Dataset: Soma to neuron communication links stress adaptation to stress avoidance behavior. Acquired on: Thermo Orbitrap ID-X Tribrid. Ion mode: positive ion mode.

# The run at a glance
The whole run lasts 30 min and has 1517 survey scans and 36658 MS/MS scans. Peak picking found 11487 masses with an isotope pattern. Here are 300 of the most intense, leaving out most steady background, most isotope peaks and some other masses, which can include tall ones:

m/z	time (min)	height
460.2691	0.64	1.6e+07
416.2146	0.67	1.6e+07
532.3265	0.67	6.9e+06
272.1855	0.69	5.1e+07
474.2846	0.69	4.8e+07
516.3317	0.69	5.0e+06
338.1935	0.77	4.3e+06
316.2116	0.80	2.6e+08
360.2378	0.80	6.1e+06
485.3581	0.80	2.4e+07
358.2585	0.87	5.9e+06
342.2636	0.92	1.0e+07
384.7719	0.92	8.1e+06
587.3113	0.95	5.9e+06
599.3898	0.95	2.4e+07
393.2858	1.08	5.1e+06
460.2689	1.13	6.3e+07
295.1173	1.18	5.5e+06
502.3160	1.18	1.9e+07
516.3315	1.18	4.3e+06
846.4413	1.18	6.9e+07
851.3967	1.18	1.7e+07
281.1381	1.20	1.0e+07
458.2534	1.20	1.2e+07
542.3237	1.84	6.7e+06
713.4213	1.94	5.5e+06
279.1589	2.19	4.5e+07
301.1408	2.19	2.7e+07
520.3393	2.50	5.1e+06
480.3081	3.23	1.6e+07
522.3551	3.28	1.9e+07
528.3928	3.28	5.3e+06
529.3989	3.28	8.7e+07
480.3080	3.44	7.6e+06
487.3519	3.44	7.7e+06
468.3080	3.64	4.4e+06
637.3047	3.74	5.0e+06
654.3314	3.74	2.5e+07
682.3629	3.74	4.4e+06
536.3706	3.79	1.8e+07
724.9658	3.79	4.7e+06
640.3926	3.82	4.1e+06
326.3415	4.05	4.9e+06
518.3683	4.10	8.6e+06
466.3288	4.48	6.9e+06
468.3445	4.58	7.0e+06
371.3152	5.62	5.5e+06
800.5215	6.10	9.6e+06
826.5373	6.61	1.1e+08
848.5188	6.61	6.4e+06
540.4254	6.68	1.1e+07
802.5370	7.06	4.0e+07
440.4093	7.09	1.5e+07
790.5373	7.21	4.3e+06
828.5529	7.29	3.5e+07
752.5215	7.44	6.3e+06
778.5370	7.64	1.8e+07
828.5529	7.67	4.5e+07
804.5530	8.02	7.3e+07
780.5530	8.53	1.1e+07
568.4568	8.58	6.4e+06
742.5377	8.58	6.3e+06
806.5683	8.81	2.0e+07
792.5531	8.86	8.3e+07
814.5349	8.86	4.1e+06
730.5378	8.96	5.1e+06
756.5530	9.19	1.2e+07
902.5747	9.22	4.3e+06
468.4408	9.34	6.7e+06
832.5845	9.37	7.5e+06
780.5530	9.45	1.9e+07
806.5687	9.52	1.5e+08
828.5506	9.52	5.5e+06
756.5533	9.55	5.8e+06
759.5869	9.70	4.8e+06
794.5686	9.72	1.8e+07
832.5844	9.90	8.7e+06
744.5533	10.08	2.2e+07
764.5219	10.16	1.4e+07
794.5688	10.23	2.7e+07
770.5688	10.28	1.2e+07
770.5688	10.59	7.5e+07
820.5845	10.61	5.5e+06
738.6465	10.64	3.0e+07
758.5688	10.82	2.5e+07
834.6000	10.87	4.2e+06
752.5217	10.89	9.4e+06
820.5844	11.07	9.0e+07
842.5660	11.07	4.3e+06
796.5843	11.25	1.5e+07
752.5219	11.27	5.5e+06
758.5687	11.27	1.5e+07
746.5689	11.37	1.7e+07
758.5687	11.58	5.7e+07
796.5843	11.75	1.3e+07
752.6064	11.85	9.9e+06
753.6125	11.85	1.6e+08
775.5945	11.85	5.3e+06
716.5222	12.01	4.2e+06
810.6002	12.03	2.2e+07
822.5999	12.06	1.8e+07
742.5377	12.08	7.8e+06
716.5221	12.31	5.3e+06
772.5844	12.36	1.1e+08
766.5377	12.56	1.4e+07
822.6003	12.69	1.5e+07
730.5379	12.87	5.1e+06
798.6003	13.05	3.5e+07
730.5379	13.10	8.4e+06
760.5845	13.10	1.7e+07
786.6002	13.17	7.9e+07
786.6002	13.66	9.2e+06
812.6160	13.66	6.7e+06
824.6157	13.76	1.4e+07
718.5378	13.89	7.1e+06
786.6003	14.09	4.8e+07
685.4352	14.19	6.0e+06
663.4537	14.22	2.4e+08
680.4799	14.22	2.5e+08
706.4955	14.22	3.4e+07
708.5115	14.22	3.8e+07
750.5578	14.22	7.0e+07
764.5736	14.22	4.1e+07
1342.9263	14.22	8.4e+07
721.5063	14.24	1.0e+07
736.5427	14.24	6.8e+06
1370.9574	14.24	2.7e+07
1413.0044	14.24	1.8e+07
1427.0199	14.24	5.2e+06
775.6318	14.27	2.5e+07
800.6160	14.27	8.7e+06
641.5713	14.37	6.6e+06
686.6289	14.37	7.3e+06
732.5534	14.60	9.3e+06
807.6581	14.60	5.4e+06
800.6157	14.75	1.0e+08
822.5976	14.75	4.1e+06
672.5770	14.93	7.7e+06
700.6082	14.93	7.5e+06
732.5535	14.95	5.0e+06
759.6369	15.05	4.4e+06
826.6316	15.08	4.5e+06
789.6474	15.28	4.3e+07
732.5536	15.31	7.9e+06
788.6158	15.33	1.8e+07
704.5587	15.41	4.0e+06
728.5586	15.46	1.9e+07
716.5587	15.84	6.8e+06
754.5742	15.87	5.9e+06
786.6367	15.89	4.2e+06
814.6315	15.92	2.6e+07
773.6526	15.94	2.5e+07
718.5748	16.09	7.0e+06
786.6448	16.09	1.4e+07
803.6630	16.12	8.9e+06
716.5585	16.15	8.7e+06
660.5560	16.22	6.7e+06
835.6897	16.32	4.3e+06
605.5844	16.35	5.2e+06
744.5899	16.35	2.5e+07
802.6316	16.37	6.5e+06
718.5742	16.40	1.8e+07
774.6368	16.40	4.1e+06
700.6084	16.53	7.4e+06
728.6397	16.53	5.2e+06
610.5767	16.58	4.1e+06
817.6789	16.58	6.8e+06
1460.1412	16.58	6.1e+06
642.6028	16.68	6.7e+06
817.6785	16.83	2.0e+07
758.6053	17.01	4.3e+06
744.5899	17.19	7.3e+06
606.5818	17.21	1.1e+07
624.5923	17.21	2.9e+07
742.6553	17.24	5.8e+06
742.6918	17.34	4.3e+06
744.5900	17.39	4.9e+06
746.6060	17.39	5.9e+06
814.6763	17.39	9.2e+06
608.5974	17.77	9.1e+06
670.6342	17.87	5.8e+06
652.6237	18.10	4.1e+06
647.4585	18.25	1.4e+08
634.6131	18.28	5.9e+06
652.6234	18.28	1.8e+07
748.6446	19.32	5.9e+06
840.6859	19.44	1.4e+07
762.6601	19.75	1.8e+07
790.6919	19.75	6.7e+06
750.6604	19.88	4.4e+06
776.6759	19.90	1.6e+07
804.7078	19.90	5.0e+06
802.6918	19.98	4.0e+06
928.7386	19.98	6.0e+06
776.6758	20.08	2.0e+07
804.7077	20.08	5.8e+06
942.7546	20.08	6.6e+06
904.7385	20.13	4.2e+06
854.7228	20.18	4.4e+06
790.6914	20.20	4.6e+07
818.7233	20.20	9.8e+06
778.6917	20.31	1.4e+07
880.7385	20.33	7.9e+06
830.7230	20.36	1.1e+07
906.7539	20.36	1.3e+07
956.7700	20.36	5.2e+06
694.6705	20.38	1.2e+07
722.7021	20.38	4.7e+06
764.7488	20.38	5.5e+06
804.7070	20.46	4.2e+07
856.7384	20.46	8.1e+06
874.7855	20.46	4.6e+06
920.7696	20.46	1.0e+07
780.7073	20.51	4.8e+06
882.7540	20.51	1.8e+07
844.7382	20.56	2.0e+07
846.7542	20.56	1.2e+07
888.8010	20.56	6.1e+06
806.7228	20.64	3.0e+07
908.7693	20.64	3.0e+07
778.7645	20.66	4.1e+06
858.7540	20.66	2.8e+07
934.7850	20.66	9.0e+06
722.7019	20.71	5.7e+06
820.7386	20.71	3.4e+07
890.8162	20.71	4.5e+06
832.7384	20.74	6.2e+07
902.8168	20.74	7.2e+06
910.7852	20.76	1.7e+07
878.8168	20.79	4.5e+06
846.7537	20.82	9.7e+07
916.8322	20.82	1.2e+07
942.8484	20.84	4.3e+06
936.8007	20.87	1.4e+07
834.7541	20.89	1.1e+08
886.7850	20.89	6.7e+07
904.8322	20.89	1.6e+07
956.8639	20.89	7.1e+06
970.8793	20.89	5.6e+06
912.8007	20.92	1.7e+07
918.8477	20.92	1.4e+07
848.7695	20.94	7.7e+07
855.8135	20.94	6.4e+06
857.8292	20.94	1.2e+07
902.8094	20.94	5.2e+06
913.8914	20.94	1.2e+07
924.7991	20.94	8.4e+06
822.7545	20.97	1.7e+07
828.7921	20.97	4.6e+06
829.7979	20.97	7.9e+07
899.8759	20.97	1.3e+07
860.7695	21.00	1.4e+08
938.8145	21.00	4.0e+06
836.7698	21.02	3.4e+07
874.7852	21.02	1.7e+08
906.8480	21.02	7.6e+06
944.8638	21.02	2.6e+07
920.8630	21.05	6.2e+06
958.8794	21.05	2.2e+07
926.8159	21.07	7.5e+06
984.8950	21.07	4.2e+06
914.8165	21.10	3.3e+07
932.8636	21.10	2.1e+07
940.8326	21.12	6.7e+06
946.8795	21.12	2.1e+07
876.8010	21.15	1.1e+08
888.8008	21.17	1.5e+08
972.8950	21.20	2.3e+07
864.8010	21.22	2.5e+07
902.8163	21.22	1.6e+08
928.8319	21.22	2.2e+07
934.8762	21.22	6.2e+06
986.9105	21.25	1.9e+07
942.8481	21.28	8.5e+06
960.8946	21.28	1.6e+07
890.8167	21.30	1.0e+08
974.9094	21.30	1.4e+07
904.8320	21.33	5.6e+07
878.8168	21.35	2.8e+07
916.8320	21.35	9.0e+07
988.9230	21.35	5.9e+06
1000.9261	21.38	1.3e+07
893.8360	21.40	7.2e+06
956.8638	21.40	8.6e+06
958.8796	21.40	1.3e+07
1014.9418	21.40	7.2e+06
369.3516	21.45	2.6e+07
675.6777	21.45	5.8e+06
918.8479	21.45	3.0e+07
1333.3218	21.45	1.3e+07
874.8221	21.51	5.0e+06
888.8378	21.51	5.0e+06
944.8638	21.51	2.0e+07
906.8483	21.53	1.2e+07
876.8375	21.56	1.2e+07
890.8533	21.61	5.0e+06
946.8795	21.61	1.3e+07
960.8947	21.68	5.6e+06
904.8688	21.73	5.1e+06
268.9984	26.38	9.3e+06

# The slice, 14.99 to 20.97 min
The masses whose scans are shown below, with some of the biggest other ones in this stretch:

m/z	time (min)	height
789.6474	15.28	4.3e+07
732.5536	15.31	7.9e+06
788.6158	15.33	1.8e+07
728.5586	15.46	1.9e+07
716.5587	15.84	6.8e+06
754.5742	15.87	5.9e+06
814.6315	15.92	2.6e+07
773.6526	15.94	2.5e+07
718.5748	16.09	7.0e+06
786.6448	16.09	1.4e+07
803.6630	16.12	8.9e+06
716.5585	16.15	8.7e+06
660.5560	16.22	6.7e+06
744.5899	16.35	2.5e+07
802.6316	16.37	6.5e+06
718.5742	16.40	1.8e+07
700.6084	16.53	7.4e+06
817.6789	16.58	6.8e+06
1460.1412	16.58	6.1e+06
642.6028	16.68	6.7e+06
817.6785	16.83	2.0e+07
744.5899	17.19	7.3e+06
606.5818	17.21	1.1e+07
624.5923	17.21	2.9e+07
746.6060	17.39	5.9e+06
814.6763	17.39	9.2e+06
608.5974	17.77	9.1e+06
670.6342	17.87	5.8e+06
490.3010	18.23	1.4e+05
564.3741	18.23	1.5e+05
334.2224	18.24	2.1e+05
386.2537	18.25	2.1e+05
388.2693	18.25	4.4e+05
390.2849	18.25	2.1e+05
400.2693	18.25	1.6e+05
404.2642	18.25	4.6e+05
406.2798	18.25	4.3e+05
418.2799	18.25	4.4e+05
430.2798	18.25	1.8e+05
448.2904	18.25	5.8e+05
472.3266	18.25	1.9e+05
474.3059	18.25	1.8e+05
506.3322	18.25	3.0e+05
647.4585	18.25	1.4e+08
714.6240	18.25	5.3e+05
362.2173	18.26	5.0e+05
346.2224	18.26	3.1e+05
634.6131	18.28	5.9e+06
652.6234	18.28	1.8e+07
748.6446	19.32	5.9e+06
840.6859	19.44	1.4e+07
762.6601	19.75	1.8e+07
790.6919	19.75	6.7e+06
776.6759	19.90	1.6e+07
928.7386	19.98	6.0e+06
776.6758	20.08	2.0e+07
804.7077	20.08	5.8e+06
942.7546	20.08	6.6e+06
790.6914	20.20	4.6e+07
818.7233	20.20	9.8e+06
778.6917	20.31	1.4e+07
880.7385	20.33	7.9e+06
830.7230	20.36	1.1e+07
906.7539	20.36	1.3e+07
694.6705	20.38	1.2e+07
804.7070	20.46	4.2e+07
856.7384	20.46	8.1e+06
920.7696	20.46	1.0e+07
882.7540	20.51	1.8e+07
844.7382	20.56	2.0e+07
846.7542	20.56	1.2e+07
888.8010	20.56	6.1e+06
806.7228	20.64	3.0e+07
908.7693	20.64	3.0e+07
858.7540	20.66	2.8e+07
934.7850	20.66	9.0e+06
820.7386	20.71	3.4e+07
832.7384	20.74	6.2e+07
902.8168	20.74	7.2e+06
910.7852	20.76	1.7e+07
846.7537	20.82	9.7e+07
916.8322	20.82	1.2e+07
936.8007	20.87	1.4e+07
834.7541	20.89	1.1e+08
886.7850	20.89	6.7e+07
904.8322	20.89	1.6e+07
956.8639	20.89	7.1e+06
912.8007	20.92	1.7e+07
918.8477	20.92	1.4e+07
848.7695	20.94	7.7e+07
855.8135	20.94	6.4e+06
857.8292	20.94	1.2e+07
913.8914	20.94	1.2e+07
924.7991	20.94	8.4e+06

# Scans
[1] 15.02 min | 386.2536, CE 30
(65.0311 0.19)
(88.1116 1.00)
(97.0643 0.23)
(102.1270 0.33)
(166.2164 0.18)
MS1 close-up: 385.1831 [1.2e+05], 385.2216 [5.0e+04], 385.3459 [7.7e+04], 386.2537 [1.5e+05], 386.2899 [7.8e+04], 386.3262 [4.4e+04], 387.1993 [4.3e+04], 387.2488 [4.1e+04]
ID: Ion formula probably C20H36NO6+. (p = 0.76) The spectrum may be mixed.
Peaks:
- 102.1270 = C6H16N+
- 97.0643 = C6H9O+
- 88.1116 = C5H14N+

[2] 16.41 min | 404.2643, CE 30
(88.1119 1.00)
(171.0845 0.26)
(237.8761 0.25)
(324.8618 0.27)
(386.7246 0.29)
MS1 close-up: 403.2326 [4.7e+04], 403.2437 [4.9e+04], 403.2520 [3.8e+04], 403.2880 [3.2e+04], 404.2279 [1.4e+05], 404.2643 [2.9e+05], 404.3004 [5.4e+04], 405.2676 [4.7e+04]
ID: Fragments with one fitting formula: 88.1119 C5H14N+. Ranked ion formulas (unconfirmed): C20H38NO7+ 0.09.

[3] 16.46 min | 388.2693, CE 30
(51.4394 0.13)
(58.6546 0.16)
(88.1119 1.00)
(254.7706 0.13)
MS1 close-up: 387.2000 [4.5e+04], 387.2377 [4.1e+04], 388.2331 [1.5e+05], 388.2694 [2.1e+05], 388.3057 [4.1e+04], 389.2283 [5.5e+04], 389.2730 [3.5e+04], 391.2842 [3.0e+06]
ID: Ion formula probably C20H38NO6+. Another ion of the same compound would help confirm this. (p = 0.71) The spectrum may be mixed.
Peaks:
- 88.1119 = C5H14N+

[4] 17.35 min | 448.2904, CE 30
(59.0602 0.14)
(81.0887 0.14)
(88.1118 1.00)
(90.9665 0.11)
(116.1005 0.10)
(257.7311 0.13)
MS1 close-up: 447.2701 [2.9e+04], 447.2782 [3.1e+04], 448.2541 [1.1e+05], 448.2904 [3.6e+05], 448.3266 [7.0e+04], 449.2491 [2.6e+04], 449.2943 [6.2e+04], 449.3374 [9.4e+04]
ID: Fragments with one fitting formula: 88.1118 C5H14N+, 59.0602 C2H7N2+.

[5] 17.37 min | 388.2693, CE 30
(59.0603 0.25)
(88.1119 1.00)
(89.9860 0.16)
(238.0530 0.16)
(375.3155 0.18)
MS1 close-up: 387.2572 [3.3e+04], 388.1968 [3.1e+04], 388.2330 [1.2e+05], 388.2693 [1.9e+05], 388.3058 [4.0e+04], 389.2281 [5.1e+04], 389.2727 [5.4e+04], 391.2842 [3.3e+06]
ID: Ion formula probably C20H38NO6+. Another ion of the same compound would help confirm this. (p = 0.60) The spectrum may be mixed.
Peaks:
- 88.1119 = C5H14N+

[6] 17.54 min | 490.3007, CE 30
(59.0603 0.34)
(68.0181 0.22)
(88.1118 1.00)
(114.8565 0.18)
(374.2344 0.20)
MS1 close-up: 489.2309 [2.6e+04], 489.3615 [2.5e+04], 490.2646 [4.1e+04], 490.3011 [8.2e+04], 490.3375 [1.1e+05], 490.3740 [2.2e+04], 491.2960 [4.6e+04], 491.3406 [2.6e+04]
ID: Fragments with one fitting formula: 88.1118 C5H14N+, 59.0603 C2H7N2+. The spectrum may be mixed.

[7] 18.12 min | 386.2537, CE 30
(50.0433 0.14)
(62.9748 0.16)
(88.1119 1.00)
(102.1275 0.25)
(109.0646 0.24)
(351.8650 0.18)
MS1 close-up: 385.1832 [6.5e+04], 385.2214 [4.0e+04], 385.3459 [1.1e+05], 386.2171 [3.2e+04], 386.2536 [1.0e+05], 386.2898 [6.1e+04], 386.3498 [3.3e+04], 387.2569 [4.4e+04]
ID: Ion formula probably C20H36NO6+. A better scan would help confirm this. (p = 0.88) The spectrum may be mixed.
Peaks:
- 109.0646 = C7H9O+
- 102.1275 = C6H16N+
- 88.1119 = C5H14N+

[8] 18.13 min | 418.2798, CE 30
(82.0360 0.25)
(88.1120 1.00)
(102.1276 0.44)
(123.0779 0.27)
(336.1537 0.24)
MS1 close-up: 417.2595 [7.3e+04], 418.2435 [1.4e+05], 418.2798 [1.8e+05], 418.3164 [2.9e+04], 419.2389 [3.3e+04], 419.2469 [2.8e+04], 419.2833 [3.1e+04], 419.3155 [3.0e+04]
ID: Ion formula probably C21H40NO7+. A better scan would help confirm this. (p = 0.83) The spectrum may be mixed.
Peaks:
- 102.1276 = C6H16N+
- 88.1120 = C5H14N+

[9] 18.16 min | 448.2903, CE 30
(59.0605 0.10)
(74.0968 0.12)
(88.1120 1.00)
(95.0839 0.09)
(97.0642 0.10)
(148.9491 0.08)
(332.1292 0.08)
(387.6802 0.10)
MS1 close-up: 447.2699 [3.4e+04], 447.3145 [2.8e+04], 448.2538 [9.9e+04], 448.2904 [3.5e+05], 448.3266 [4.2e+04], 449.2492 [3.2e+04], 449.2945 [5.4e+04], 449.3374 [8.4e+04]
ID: Fragments with one fitting formula: 97.0642 C6H9O+, 88.1120 C5H14N+. Ranked ion formulas (unconfirmed): C22H42NO8+ 0.56.

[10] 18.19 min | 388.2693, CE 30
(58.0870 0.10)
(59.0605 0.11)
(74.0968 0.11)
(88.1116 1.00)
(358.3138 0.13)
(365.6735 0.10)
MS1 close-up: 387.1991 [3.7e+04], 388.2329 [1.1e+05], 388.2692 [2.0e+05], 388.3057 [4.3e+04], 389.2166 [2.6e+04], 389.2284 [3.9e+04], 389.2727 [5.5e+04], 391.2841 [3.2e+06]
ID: Ion formula probably C20H38NO6+. (p = 0.58).
Peaks:
- 88.1116 = C5H14N+
- 74.0968 = C4H12N+

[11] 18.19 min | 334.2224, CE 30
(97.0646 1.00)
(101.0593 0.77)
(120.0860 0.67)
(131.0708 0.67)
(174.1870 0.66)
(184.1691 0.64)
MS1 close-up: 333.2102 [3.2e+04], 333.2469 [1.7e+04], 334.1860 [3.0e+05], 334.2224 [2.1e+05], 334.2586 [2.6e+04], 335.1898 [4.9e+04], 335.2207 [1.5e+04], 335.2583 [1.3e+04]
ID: Ion formula probably C16H32NO6+. (p = 0.74) The spectrum may be mixed.
Peaks:
- 184.1691 = C11H22NO+
- 131.0708 = C6H11O3+
- 101.0593 = C5H9O2+
- 97.0646 = C6H9O+

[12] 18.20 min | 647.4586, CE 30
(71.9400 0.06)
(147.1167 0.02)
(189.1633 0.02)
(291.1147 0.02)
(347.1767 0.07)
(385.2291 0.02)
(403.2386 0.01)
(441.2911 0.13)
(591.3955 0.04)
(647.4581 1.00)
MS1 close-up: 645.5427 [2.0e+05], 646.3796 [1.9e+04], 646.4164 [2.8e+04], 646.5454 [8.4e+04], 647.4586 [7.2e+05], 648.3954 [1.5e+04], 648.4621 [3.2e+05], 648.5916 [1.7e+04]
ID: Tentatively Irgafos 168, CC(C)(C)c1ccc(OP(Oc2ccc(C(C)(C)C)cc2C(C)(C)C)Oc2ccc(C(C)(C)C)cc2C(C)(C)C)c(C(C)(C)C)c1 (C42H63O3P, [M+H]+). (p = 0.60). Class: Benzene and substituted derivatives.
Peaks:
- 647.4581 = C42H64O3P+ precursor
- 591.3955 = C38H56O3P+ (C4H8 lost)
- 403.2386 = C24H36O3P+
- 347.1767 = C20H28O3P+
- 291.1147 = C16H20O3P+
- 189.1633 = C14H21+
- 147.1167 = C11H15+
Structure candidates for C42H63O3P [M+H]+, most likely first:
- Irgafos 168, CC(C)(C)c1ccc(OP(Oc2ccc(C(C)(C)C)cc2C(C)(C)C)Oc2ccc(C(C)(C)C)cc2C(C)(C)C)c(C(C)(C)C)c1: 60%
- tris(3,5-ditert-butylphenyl) phosphite, CC(C)(C)c1cc(OP(Oc2cc(C(C)(C)C)cc(C(C)(C)C)c2)Oc2cc(C(C)(C)C)cc(C(C)(C)C)c2)cc(C(C)(C)C)c1: 4%
- other: 36%

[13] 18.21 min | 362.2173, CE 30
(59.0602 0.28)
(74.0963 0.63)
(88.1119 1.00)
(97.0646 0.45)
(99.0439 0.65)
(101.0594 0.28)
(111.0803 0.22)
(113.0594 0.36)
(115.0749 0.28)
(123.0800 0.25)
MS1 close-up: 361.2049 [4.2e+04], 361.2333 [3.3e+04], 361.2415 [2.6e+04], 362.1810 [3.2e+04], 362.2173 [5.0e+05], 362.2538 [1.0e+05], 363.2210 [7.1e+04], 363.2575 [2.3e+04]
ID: Ion formula probably C17H32NO7+. (p = 0.59).
Peaks:
- 123.0800 = C8H11O+
- 115.0749 = C6H11O2+
- 113.0594 = C6H9O2+
- 111.0803 = C7H11O+
- 101.0594 = C5H9O2+
- 99.0439 = C5H7O2+
- 97.0646 = C6H9O+

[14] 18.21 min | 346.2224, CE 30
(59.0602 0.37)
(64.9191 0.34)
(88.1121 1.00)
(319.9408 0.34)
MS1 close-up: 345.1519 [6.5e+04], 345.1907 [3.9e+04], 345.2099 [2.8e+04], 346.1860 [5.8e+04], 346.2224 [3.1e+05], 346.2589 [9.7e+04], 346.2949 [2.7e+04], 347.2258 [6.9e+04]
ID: Ion formula probably C17H32NO6+. A better scan would help confirm this. Much of the strong signal is not assigned to this ion.

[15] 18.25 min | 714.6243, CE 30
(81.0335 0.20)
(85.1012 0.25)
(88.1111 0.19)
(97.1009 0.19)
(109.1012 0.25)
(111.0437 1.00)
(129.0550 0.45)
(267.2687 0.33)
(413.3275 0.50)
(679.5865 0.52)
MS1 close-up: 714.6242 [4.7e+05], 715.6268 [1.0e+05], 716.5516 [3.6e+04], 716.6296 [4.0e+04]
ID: C42H84NO7+; most likely C42H80O7 as [M+NH4]+. No structure assigned. (p = 0.97).
Peaks:
- 679.5865 = C42H79O6+ (H2O + NH3 lost)
- 267.2687 = C18H35O+
- 129.0550 = C6H9O3+
- 111.0437 = C6H7O2+
- 109.1012 = C8H13+
- 97.1009 = C7H13+
- 85.1012 = C6H13+
- 81.0335 = C5H5O+
Structure candidates for C42H80O7 [M+NH4]+, most likely first:
- CCCCCCCCCCCCCCCCCC(=O)OC(CO)C1OCC(O)C1OC(=O)CCCCCCCCCCCCCCCCC: 14%
- CC(C)CCCCCCCCCCCCCCC(=O)OCC(OC(=O)CCCCCCCCCCCCCCC(C)C)C1OCC(O)C1O: 8%
- CCCCCCCCCCCCCCCCCC(=O)OCC(OC(=O)CCCCCCCCCCCCCCCCC)C1OCC(O)C1O: 8%
- CCCCCCCCCCCCCCCCCC(=O)OCC1OCC(O)C(OC(=O)CCCCCCCCCCCCCCCCC)C1O: 6%
- CCCCCCCCCCCCCCCCCC(=O)OC1CC(CO)OC1(CO)OC(=O)CCCCCCCCCCCCCCCCC: 5%
- other: 59%

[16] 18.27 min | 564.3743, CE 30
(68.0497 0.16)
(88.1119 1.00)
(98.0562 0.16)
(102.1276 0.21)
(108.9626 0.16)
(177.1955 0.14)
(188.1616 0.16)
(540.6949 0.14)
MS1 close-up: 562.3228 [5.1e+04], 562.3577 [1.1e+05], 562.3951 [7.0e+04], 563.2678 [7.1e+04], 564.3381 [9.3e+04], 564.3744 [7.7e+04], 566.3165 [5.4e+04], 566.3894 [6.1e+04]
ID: Fragments with one fitting formula: 102.1276 C6H16N+, 88.1119 C5H14N+, 68.0497 C4H6N+. The spectrum may be mixed.

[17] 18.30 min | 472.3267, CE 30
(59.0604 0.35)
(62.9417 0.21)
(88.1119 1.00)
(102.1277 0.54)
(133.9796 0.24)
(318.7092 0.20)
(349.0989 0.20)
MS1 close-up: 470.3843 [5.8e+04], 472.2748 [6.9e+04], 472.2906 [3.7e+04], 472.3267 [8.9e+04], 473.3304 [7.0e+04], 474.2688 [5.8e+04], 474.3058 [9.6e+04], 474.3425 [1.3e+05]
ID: Fragments with one fitting formula: 102.1277 C6H16N+, 88.1119 C5H14N+, 59.0604 C2H7N2+. The spectrum may be mixed.

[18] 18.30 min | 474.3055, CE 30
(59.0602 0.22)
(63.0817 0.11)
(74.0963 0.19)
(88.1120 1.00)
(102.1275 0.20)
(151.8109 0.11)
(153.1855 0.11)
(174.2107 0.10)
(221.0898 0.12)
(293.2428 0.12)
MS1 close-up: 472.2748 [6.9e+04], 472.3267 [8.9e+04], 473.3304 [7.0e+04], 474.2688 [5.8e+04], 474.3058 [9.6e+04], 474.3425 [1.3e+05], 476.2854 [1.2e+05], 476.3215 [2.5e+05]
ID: Fragments with one fitting formula: 102.1275 C6H16N+, 88.1120 C5H14N+, 74.0963 C4H12N+, 59.0602 C2H7N2+. The spectrum may be mixed.

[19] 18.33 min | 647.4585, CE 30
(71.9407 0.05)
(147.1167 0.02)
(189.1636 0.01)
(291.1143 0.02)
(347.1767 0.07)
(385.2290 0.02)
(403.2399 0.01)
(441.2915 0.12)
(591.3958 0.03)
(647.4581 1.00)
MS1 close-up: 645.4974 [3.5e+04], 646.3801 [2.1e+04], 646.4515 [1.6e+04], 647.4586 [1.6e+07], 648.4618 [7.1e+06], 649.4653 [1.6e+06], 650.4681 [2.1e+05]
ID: Tentatively Irgafos 168, CC(C)(C)c1ccc(OP(Oc2ccc(C(C)(C)C)cc2C(C)(C)C)Oc2ccc(C(C)(C)C)cc2C(C)(C)C)c(C(C)(C)C)c1 (C42H63O3P, [M+H]+). (p = 0.60).
Peaks:
- 647.4581 = C42H64O3P+ precursor
- 591.3958 = C38H56O3P+ (C4H8 lost)
- 403.2399 = C24H36O3P+
- 347.1767 = C20H28O3P+
- 291.1143 = C16H20O3P+
- 189.1636 = C14H21+
- 147.1167 = C11H15+
Structure candidates for C42H63O3P [M+H]+, most likely first:
- Irgafos 168, CC(C)(C)c1ccc(OP(Oc2ccc(C(C)(C)C)cc2C(C)(C)C)Oc2ccc(C(C)(C)C)cc2C(C)(C)C)c(C(C)(C)C)c1: 60%
- tris(3,5-ditert-butylphenyl) phosphite, CC(C)(C)c1cc(OP(Oc2cc(C(C)(C)C)cc(C(C)(C)C)c2)Oc2cc(C(C)(C)C)cc(C(C)(C)C)c2)cc(C(C)(C)C)c1: 4%
- other: 36%

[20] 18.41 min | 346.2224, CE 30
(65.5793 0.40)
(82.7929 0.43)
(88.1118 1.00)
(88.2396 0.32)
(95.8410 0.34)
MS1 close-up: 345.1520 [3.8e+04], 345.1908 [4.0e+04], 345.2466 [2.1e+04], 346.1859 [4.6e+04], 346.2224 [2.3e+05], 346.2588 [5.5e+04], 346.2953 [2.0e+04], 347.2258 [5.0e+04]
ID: Ion formula probably C17H32NO6+. A better scan would help confirm this. Much of the strong signal is not assigned to this ion.

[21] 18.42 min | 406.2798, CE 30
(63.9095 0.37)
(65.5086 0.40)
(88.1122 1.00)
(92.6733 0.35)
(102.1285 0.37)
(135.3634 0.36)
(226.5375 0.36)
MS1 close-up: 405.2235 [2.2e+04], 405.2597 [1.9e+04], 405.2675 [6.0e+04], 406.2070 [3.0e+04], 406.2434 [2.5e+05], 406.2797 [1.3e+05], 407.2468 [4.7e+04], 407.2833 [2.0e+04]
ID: Ion formula probably C20H40NO7+. Another ion of the same compound would help confirm this. Much of the strong signal is not assigned to this ion. The spectrum may be mixed.

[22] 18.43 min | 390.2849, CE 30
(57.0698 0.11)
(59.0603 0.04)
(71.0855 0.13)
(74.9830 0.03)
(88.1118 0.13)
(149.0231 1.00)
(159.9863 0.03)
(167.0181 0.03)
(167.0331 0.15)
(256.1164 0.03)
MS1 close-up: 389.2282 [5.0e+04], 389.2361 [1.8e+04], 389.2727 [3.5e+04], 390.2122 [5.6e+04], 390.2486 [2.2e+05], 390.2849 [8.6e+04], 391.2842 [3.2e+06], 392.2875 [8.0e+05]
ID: Ion formula probably C20H40NO6+. Another ion of the same compound would help confirm this. (p = 0.81) The spectrum may be mixed.
Peaks:
- 167.0331 = C8H7O4+
- 149.0231 = C8H5O3+
- 88.1118 = C5H14N+
- 71.0855 = C5H11+
- 57.0698 = C4H9+

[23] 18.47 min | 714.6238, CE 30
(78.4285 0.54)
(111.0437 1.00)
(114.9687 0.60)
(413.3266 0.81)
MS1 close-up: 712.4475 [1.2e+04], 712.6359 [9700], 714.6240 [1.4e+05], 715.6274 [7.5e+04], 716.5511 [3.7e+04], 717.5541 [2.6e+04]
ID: C42H84NO7+; most likely C42H80O7 as [M+NH4]+. No structure assigned. (p = 0.74).
Peaks:
- 413.3266 = C24H45O5+
- 111.0437 = C6H7O2+
Structure candidates for C42H80O7 [M+NH4]+, most likely first:
- CCCCCCCCCCCCCCCCCC(=O)OCC1OCC(O)C(OC(=O)CCCCCCCCCCCCCCCCC)C1O: 9%
- CCCCCCCCCCCCCCCCCC(=O)OC1COC(C(O)CO)C1OC(=O)CCCCCCCCCCCCCCCCC: 5%
- CC(C)CCCCCCCCCCCCCCC(=O)OCC(OC(=O)CCCCCCCCCCCCCCC(C)C)C1OCC(O)C1O: 4%
- CCCCCCCCCCCCCCCCCC(=O)OC(CO)C1OCC(O)C1OC(=O)CCCCCCCCCCCCCCCCC: 4%
- other: 78%

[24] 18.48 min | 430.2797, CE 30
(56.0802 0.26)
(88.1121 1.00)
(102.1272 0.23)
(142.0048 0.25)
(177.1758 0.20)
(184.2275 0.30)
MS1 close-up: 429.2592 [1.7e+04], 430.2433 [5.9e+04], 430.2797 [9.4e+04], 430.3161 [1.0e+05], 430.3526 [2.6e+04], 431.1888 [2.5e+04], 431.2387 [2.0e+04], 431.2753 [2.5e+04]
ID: Fragments with one fitting formula: 102.1272 C6H16N+, 88.1121 C5H14N+. The spectrum may be mixed.

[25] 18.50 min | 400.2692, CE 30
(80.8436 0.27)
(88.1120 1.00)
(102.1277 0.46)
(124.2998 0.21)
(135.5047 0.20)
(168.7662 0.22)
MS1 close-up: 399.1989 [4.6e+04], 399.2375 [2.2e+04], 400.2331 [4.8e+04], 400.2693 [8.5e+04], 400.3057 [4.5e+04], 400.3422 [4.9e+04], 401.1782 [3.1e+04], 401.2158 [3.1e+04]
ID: Ion formula probably C21H38NO6+. Another ion of the same compound would help confirm this. (p = 0.68) The spectrum may be mixed.
Peaks:
- 102.1277 = C6H16N+
- 88.1120 = C5H14N+

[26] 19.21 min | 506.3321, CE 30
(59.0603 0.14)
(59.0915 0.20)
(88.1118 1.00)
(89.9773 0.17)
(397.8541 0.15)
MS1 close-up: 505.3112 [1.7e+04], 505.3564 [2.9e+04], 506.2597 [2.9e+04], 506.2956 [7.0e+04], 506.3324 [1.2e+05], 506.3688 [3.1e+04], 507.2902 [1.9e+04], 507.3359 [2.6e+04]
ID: Fragments with one fitting formula: 88.1118 C5H14N+, 59.0603 C2H7N2+. The spectrum may be mixed.

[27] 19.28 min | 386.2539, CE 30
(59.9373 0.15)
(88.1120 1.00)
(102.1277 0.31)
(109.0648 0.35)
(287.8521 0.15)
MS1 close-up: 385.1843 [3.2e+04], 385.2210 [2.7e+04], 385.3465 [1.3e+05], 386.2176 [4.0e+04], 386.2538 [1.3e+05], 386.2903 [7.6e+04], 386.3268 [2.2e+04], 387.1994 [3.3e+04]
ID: Ion formula probably C20H36NO6+. A better scan would help confirm this. (p = 0.71) The spectrum may be mixed.
Peaks:
- 109.0648 = C7H9O+
- 102.1277 = C6H16N+
- 88.1120 = C5H14N+

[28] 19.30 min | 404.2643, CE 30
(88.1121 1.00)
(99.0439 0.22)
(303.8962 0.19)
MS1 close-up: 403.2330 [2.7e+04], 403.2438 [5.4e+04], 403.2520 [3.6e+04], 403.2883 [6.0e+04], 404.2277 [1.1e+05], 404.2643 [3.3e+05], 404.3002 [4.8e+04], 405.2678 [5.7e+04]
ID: Ion formula probably C20H38NO7+. A better scan would help confirm this. (p = 0.81).
Peaks:
- 99.0439 = C5H7O2+
- 88.1121 = C5H14N+

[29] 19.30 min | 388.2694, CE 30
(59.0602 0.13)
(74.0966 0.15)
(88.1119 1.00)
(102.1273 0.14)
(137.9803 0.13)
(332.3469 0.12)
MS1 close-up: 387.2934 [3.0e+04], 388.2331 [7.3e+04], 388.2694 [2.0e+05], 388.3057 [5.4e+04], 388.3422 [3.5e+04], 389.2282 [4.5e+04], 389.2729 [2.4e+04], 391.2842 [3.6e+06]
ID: Ion formula probably C20H38NO6+. A better scan would help confirm this. (p = 0.82).
Peaks:
- 102.1273 = C6H16N+
- 88.1119 = C5H14N+
- 74.0966 = C4H12N+
Structure candidates for C20H34O6 [M+NH4]+, most likely first:
- TXB2, CCCCCC(O)C=CC1OC(O)CC(O)C1CC=CCCCC(=O)O: 10%
- other: 90%

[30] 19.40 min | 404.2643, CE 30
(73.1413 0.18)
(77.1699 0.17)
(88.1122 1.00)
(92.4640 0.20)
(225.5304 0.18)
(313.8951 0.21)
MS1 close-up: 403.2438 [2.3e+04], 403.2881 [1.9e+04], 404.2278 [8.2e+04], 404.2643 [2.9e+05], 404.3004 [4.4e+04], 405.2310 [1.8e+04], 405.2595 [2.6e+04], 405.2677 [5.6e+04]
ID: Ion formula probably C20H38NO7+. A better scan would help confirm this. (p = 0.84).
Peaks:
- 88.1122 = C5H14N+

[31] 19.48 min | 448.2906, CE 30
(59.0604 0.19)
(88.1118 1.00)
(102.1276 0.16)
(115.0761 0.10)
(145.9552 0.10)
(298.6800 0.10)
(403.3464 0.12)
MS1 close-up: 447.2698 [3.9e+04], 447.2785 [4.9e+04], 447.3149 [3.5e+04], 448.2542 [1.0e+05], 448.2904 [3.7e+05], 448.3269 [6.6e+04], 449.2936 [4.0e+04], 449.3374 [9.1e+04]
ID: Fragments with one fitting formula: 102.1276 C6H16N+, 88.1118 C5H14N+, 59.0604 C2H7N2+.

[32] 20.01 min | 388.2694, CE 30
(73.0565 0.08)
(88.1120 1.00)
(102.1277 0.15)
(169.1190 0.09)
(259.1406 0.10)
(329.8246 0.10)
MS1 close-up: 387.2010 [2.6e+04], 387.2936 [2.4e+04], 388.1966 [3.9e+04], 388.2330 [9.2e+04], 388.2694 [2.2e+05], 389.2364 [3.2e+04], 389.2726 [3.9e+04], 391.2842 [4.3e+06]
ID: Ion formula probably C20H38NO6+. A better scan would help confirm this. (p = 0.77).
Peaks:
- 102.1277 = C6H16N+
- 88.1120 = C5H14N+

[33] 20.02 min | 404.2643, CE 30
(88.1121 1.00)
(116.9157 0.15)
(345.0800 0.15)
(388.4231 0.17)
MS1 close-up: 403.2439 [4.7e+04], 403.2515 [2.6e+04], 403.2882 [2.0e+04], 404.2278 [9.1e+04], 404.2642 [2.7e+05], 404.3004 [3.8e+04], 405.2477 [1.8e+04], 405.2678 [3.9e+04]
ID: Ion formula probably C20H38NO7+. A better scan would help confirm this. (p = 0.86).
Peaks:
- 88.1121 = C5H14N+

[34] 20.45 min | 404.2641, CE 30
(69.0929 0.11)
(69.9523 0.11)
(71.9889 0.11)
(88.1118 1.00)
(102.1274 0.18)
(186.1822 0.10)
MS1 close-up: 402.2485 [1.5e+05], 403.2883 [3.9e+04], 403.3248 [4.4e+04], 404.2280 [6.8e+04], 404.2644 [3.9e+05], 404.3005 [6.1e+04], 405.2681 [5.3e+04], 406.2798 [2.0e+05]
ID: Ion formula probably C20H38NO7+. A better scan would help confirm this. (p = 0.85).
Peaks:
- 102.1274 = C6H16N+
- 88.1118 = C5H14N+

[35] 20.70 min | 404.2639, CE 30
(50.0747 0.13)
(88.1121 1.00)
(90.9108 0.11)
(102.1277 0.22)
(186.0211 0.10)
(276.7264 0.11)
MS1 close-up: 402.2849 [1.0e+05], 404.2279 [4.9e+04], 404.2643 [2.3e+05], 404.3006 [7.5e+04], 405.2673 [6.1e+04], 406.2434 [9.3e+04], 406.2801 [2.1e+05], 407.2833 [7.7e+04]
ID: Ion formula probably C20H38NO7+. A better scan would help confirm this. (p = 0.77).
Peaks:
- 102.1277 = C6H16N+
- 88.1121 = C5H14N+

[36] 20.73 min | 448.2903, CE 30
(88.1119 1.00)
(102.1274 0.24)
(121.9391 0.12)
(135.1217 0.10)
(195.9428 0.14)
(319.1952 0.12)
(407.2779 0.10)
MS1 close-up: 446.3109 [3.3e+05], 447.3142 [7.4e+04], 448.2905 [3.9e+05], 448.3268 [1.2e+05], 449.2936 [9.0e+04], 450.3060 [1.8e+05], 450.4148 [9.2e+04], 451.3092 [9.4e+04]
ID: Fragments with one fitting formula: 102.1274 C6H16N+, 88.1119 C5H14N+. Ranked ion formulas (unconfirmed): C22H42NO8+ 0.35.

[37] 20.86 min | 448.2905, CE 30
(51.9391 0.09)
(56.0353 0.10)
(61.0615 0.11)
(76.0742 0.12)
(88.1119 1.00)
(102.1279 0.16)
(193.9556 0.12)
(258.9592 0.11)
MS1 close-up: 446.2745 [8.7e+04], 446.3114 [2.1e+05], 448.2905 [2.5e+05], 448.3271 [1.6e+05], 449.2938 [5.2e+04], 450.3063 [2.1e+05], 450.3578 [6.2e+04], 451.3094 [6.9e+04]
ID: Fragments with one fitting formula: 102.1279 C6H16N+, 88.1119 C5H14N+. Ranked ion formulas (unconfirmed): C22H42NO8+ 0.61.

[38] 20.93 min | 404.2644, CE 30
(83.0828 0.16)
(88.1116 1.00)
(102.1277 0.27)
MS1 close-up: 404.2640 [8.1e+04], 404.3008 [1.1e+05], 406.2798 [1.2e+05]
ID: Ion formula probably C20H38NO7+. A better scan would help confirm this. (p = 0.77) The spectrum may be mixed.
Peaks:
- 102.1277 = C6H16N+
- 88.1116 = C5H14N+

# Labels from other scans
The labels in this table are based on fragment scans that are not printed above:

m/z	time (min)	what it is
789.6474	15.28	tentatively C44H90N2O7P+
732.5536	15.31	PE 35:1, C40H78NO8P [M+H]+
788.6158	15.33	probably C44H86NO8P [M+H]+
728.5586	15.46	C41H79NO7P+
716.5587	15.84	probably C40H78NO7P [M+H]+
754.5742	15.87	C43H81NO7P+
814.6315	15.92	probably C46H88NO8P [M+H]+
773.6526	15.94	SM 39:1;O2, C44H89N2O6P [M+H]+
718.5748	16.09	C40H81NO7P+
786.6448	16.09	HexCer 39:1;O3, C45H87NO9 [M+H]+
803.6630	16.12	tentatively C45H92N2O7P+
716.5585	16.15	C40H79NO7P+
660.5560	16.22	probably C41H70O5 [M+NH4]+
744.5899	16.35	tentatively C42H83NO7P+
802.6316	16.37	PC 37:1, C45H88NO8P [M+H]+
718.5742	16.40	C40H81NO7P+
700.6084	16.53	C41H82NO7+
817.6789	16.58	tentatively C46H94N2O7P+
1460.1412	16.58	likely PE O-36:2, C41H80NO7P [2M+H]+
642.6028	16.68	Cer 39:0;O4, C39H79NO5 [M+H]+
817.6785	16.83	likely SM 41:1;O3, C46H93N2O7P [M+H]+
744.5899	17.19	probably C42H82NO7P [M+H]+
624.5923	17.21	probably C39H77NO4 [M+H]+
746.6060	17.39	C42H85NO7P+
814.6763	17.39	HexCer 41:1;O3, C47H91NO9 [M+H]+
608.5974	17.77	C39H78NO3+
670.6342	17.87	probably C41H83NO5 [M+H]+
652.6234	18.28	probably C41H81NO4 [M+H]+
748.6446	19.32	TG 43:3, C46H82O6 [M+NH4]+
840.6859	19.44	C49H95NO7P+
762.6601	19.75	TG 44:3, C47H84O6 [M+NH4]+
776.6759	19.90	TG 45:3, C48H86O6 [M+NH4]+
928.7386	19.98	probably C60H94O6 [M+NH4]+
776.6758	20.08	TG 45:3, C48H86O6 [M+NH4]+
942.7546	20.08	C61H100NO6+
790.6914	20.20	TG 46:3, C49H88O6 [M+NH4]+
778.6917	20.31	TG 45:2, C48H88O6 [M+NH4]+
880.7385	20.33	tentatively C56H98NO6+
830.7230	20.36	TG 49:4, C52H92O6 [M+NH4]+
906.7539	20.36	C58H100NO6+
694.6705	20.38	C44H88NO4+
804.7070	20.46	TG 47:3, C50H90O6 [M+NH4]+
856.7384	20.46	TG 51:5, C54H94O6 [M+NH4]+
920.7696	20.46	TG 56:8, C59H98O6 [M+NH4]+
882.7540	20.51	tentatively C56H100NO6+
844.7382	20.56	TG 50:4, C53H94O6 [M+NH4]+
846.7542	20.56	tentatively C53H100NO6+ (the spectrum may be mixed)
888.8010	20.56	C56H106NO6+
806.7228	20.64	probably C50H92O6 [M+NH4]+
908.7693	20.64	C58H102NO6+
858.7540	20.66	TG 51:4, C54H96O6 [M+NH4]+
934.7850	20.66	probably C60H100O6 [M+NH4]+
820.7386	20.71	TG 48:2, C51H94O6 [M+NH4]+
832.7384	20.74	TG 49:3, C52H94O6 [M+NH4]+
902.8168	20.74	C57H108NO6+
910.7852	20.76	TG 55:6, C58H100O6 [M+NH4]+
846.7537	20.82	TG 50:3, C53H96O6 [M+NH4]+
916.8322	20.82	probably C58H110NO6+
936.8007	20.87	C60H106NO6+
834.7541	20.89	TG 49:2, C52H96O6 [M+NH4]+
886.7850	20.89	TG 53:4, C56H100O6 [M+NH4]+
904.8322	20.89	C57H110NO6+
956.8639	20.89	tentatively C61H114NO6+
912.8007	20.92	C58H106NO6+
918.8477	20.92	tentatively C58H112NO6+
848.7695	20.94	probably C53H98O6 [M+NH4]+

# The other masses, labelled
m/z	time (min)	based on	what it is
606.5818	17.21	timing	probably [M+H-H2O]+ of the molecule that gives 624.5923 (C39H77NO4)
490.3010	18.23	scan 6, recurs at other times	unlabelled (perhaps background, or a peak's tail)
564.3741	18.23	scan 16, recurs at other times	unlabelled (perhaps background, or a peak's tail)
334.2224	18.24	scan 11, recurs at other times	tentatively C16H32NO6+ (the spectrum may be mixed) (perhaps background, or a peak's tail)
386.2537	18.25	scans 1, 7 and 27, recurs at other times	tentatively C20H36NO6+ (the spectrum may be mixed) (perhaps background, or a peak's tail)
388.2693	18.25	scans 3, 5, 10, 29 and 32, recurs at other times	tentatively C20H38NO6+ (the spectrum may be mixed) (perhaps background, or a peak's tail)
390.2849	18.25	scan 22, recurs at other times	tentatively C20H40NO6+ (the spectrum may be mixed) (perhaps background, or a peak's tail)
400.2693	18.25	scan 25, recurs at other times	tentatively C21H38NO6+ (the spectrum may be mixed) (perhaps background, or a peak's tail)
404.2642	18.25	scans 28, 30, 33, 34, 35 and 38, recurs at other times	tentatively C20H38NO7+ (perhaps background, or a peak's tail)
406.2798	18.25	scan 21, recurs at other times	tentatively C20H40NO7+ (the spectrum may be mixed) (perhaps background, or a peak's tail)
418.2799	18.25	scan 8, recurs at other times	tentatively C21H40NO7+ (the spectrum may be mixed) (perhaps background, or a peak's tail)
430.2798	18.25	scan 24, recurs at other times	unlabelled (perhaps background, or a peak's tail)
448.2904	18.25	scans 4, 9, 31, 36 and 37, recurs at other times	unlabelled (perhaps background, or a peak's tail)
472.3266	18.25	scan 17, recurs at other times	unlabelled (perhaps background, or a peak's tail)
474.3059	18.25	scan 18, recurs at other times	unlabelled (perhaps background, or a peak's tail)
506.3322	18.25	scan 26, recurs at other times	unlabelled (perhaps background, or a peak's tail)
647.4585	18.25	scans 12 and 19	tentatively Irgafos 168, C42H63O3P [M+H]+, usually a lab contaminant
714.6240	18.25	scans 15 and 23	probably C42H80O7 [M+NH4]+
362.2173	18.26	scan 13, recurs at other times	tentatively C17H32NO7+ (perhaps background, or a peak's tail)
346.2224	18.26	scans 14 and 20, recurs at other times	tentatively C17H32NO6+ (the spectrum may be mixed) (perhaps background, or a peak's tail)
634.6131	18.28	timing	probably [M+H-H2O]+ of the molecule that gives 652.6234 (C41H81NO4)
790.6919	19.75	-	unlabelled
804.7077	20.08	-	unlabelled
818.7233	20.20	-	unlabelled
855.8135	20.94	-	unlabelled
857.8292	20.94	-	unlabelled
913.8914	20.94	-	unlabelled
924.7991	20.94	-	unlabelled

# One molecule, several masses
- At 17.21 min, 2 masses probably come from one molecule, C39H77NO4: 624.5923 [M+H]+ and 606.5818 [M+H-H2O]+.
- At 18.28 min, 2 masses probably come from one molecule, C41H81NO4: 652.6234 [M+H]+ and 634.6131 [M+H-H2O]+.